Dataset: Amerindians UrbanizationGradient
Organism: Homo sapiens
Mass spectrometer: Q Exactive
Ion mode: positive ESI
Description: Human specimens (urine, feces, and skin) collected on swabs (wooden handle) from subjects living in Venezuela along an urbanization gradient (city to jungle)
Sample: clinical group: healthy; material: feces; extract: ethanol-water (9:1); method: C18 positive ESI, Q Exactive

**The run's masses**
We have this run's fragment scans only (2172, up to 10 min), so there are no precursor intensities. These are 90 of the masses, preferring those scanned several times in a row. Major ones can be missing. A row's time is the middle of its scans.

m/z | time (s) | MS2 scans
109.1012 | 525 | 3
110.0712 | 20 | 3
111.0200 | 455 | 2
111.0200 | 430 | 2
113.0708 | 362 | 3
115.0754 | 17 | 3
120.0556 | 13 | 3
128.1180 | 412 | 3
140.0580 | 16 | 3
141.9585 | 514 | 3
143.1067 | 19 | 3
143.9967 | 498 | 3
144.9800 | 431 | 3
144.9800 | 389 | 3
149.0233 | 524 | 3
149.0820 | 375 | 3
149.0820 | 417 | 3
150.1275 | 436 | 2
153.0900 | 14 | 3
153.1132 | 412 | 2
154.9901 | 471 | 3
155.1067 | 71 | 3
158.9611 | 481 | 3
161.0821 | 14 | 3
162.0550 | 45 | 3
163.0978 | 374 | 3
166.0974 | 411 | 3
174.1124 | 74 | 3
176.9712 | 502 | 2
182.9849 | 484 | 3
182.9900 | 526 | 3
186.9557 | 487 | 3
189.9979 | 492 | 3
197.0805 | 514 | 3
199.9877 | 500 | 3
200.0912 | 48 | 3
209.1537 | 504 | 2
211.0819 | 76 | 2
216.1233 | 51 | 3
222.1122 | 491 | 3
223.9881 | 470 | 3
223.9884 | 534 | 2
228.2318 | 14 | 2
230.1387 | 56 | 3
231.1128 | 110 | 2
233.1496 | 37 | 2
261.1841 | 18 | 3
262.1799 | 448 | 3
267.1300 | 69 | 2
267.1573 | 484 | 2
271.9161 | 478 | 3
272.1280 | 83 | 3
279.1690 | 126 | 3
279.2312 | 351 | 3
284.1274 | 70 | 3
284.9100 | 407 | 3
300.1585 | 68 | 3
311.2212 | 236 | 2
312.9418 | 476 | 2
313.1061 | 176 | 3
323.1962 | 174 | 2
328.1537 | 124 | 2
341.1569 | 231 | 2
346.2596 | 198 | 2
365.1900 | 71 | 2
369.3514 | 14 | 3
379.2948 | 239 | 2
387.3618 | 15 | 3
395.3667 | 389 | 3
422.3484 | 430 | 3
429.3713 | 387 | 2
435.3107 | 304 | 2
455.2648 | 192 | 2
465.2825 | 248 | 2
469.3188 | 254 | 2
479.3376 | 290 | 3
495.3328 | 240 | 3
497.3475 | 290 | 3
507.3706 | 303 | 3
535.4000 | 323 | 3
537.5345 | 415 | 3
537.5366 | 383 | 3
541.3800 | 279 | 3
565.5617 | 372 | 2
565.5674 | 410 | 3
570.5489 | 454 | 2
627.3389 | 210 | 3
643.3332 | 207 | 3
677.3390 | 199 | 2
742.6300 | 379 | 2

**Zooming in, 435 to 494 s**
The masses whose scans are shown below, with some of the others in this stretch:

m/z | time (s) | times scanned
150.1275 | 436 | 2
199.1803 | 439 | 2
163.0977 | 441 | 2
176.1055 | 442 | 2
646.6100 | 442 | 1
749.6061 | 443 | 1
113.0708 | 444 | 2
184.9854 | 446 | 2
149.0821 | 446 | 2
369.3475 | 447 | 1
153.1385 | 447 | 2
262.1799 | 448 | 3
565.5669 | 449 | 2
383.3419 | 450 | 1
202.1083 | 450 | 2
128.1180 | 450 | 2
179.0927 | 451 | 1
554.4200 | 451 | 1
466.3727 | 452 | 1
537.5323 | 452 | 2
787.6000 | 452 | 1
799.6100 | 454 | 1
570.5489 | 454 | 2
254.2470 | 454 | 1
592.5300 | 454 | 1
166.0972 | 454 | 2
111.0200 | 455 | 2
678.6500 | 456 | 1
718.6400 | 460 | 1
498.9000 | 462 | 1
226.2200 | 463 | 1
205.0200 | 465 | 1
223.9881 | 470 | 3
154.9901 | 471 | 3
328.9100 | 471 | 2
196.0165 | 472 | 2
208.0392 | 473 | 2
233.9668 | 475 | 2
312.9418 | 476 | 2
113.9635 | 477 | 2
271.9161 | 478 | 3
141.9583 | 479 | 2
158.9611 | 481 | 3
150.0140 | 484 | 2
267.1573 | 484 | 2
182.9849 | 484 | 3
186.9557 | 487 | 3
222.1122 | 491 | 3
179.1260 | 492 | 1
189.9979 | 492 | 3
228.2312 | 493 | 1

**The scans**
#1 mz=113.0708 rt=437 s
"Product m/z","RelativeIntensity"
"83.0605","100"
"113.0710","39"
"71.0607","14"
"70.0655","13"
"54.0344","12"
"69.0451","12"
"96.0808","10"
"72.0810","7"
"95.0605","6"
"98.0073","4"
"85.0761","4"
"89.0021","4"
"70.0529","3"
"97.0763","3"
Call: Ion C5H9N2O+, likely [M+H]+ of C5H8N2O; structure open. Confidence 0.77.
Annotated peaks:
113.0710 precursor
95.0605 C5H7N2+ loss of H2O
83.0605 C4H7N2+ loss of CH2O
71.0607 C3H7N2+ loss of C2H2O
70.0655 C4H8N+ loss of HNCO
69.0451 C3H5N2+ loss of C2H4O
54.0344 C3H4N+ loss of C2H5NO

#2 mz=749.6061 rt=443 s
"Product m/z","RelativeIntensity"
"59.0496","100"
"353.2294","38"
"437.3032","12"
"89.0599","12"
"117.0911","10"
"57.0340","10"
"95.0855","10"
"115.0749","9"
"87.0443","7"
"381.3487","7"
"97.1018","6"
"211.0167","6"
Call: By mass alone: 117.0911 C6H13O2+, 97.1018 C7H13+, 95.0855 C7H11+, 89.0599 C4H9O2+, 87.0443 C4H7O2+, 59.0496 C3H7O+, 57.0340 C3H5O+.

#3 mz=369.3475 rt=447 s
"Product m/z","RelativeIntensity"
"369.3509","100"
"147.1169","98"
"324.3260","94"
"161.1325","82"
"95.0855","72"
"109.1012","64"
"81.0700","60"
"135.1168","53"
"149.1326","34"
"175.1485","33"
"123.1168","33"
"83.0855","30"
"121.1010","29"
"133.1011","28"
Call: Neutral losses: CH3NO to 324.3260. Tentative formulas, best first: C22H45N2O2+ 0.62. The first would be C22H44N2O2 as [M+H]+. If C22H45N2O2+: fragments: 324.3260 C21H42NO+, 175.1485 C13H19+, 161.1325 C12H17+, 149.1326 C11H17+, 147.1169 C11H15+, 135.1168 C10H15+, 133.1011 C10H13+, 123.1168 C9H15+, 121.1010 C9H13+, 109.1012 C8H13+, 95.0855 C7H11+, 83.0855 C6H11+, 81.0700 C6H9+.

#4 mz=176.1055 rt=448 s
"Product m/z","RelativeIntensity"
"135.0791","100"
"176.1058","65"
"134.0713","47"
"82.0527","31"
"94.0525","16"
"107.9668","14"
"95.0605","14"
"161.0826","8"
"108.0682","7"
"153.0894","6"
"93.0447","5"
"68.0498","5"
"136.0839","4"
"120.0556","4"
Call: By mass alone: 134.0713 C7H8N3+.

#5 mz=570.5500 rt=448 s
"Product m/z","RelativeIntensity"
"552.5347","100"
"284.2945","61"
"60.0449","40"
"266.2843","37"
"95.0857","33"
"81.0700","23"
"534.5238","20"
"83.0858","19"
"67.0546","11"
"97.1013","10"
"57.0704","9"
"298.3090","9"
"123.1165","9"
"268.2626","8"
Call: By mass alone: 123.1165 C9H15+, 97.1013 C7H13+, 95.0857 C7H11+, 83.0858 C6H11+, 81.0700 C6H9+, 67.0546 C5H7+, 60.0449 C2H6NO+, 57.0704 C4H9+.

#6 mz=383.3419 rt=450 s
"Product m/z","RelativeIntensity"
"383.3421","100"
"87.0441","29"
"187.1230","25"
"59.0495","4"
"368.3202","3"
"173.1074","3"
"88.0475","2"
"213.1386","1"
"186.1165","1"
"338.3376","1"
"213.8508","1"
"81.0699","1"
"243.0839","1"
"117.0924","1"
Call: Composition C26H43N2+; not identified further.

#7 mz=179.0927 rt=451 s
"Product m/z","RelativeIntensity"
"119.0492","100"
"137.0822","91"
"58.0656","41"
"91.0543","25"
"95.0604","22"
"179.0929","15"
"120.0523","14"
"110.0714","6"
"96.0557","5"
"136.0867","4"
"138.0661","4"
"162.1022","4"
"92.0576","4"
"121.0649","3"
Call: Composition C8H11N4O+; not identified further. Confidence 0.99.
Annotated peaks:
179.0929 precursor
137.0822 C6H9N4+ loss of C2H2O
136.0867 C7H10N3+ loss of HNCO
110.0714 C5H8N3+ loss of C3H3NO
96.0557 C4H6N3+ loss of C4H5NO
95.0604 C5H7N2+ loss of C3H4N2O
58.0656 C3H8N+

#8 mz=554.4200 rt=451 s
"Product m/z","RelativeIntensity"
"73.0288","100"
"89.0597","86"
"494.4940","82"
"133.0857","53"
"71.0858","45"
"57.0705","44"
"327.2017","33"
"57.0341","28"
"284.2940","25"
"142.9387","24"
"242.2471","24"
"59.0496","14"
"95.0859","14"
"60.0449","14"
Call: By mass alone: 95.0859 C7H11+, 89.0597 C4H9O2+, 73.0288 C3H5O2+, 71.0858 C5H11+, 60.0449 C2H6NO+, 59.0496 C3H7O+, 57.0705 C4H9+, 57.0341 C3H5O+. Commonly read as 89.0597 (polyethylene glycol unit), though other structures fit.

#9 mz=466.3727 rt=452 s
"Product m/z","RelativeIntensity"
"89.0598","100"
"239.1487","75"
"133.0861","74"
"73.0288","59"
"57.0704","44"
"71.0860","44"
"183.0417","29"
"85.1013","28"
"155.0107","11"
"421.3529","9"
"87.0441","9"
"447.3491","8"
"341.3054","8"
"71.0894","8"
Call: Ion C24H52NO7+, likely [M+NH4]+ of C24H48O7; structure open. A better scan would help confirm this. Confidence 0.82.
Ranked candidates for C24H48O7 [M+NH4]+:
CCCCCCCCCCCCCC(=O)OCCOCCOCCOCCOCCO 0.06
CCCCCCCCCCCCCOCCOCCOCCOCCOCCOC=O (in silico) 0.05
CCCCCCCCCCCCOCCOCCOCCOCCOCCOC(C)=O 0.03
none of these 0.86
Annotated peaks:
421.3529 C23H49O6+ loss of CH3NO
341.3054 C21H41O3+
239.1487 C10H23O6+
87.0441 C4H7O2+
85.1013 C6H13+
73.0288 C3H5O2+
71.0860 C5H11+
57.0704 C4H9+

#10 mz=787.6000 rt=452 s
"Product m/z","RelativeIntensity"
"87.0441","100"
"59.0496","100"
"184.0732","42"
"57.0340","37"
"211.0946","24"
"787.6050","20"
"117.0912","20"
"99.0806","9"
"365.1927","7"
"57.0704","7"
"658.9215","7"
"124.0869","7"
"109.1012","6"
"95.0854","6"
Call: Best ion formula, uncertain: C44H85NO8P+. The selected precursor is its M+1 isotope peak. Confidence 0.57.

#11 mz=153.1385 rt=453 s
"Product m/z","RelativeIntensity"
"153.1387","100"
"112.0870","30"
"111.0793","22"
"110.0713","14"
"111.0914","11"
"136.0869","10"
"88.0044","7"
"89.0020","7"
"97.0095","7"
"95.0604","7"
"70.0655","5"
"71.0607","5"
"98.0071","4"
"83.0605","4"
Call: Composition C9H17N2+; not identified further. This ion alone may not settle the call.

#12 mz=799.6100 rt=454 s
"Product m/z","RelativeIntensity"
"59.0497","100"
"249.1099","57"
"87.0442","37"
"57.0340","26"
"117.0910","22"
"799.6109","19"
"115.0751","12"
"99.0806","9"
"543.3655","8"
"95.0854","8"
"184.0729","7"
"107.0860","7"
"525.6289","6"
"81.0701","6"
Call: By mass alone: 117.0910 C6H13O2+, 107.0860 C8H11+, 99.0806 C6H11O+, 95.0854 C7H11+, 87.0442 C4H7O2+, 81.0701 C6H9+, 59.0497 C3H7O+, 57.0340 C3H5O+.

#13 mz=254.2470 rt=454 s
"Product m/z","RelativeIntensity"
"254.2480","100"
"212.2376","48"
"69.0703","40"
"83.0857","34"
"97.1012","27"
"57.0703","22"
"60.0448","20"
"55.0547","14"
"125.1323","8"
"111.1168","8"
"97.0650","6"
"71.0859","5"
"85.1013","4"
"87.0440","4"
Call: Ion C16H32NO+, likely [M+H]+ of C16H31NO; structure open. Confidence 0.80.
Annotated peaks:
254.2480 precursor
212.2376 C14H30N+ loss of C2H2O
125.1323 C9H17+
111.1168 C8H15+
97.1012 C7H13+
97.0650 C6H9O+
85.1013 C6H13+
83.0857 C6H11+
71.0859 C5H11+
69.0703 C5H9+
60.0448 C2H6NO+
57.0703 C4H9+
55.0547 C4H7+

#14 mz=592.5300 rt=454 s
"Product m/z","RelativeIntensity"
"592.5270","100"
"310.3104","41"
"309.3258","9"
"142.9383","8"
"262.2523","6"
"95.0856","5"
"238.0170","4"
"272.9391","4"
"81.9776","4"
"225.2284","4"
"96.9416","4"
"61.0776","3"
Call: A weak lead: Cer 35:0;O3, C35H71NO4, [M+Na]+. This ion alone may not settle the call. Confidence 0.68.
Annotated peaks:
592.5270 precursor
310.3104 C20H40NO+
262.2523 C18H32N+
95.0856 C7H11+

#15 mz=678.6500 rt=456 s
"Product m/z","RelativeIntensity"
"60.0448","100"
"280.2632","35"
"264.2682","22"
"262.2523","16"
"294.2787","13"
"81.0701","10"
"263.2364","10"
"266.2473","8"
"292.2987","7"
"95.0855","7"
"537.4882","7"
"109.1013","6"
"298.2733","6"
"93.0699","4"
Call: By mass alone: 109.1013 C8H13+, 95.0855 C7H11+, 81.0701 C6H9+, 60.0448 C2H6NO+. Tentative formulas, best first: C42H84N3O3+ 0.23.

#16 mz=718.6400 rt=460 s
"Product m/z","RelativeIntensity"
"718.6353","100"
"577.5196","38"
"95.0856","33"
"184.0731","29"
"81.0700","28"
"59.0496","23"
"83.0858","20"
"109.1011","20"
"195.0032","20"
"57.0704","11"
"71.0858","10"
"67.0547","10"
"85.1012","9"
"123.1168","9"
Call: By mass alone: 123.1168 C9H15+, 109.1011 C8H13+, 95.0856 C7H11+, 85.1012 C6H13+, 83.0858 C6H11+, 81.0700 C6H9+, 71.0858 C5H11+, 67.0547 C5H7+, 59.0496 C3H7O+, 57.0704 C4H9+.

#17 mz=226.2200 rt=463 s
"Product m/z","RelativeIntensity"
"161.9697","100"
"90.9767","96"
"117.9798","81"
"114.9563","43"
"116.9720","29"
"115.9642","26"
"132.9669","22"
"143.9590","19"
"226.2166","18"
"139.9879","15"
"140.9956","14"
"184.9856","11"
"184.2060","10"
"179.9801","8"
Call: Unknown.

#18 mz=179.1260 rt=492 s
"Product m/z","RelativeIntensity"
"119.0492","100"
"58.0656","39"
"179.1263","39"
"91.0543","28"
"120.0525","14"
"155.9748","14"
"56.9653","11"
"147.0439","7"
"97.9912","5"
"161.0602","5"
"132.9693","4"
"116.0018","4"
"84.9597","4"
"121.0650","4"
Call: Composition C11H16NO+; not identified further. The selected precursor is its M+1 isotope peak. Confidence 0.98.

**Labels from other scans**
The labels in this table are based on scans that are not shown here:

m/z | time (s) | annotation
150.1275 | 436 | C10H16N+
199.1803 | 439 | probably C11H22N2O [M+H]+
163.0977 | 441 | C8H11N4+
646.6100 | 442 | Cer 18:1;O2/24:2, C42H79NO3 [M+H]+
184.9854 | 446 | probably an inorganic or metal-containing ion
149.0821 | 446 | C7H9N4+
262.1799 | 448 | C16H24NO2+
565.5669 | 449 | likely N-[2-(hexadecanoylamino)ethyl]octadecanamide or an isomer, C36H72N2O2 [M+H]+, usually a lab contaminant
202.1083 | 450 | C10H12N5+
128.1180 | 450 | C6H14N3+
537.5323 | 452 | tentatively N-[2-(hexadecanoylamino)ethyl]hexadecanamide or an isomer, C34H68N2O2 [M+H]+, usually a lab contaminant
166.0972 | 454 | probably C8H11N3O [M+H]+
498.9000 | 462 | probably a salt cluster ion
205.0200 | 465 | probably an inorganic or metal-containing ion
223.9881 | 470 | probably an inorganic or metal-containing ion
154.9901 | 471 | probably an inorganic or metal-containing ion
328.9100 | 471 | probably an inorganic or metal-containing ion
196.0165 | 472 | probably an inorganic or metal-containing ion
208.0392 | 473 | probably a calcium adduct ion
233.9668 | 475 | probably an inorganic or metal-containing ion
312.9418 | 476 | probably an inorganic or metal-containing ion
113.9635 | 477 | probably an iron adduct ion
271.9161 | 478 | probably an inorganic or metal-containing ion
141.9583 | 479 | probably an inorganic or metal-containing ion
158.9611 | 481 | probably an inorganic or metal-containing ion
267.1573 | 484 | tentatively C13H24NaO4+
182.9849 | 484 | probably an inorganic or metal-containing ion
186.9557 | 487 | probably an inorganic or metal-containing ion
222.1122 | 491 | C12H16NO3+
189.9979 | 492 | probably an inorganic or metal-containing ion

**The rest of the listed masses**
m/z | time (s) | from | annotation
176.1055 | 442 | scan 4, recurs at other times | unlabelled (perhaps background, or a peak's tail)
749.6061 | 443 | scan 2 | unlabelled
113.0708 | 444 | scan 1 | probably C5H8N2O [M+H]+
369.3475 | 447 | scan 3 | unlabelled
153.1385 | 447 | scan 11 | probably C9H17N2+
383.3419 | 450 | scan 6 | probably C26H43N2+
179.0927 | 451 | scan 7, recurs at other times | C8H11N4O+ (perhaps background, or a peak's tail)
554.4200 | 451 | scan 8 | unlabelled
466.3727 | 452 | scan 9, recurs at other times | probably C24H48O7 [M+NH4]+ (perhaps background, or a peak's tail)
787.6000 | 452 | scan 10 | perhaps an isotope peak of C44H85NO8P+
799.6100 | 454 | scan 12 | unlabelled
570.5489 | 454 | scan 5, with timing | probably [M+H]+ of the molecule that gives 592.5300 (tentatively Cer 35:0;O3)
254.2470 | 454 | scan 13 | probably C16H31NO [M+H]+
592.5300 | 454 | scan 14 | tentatively Cer 35:0;O3, C35H71NO4 [M+Na]+
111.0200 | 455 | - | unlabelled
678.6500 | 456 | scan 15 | unlabelled
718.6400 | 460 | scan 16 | unlabelled
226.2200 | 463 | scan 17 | unlabelled
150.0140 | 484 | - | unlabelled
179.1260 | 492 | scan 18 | perhaps an isotope peak of C11H16NO+
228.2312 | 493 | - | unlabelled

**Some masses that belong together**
- At 454 s, 2 masses probably come from one molecule, tentatively Cer 35:0;O3 (C35H71NO4): 592.5300 [M+Na]+ and 570.5489 [M+H]+.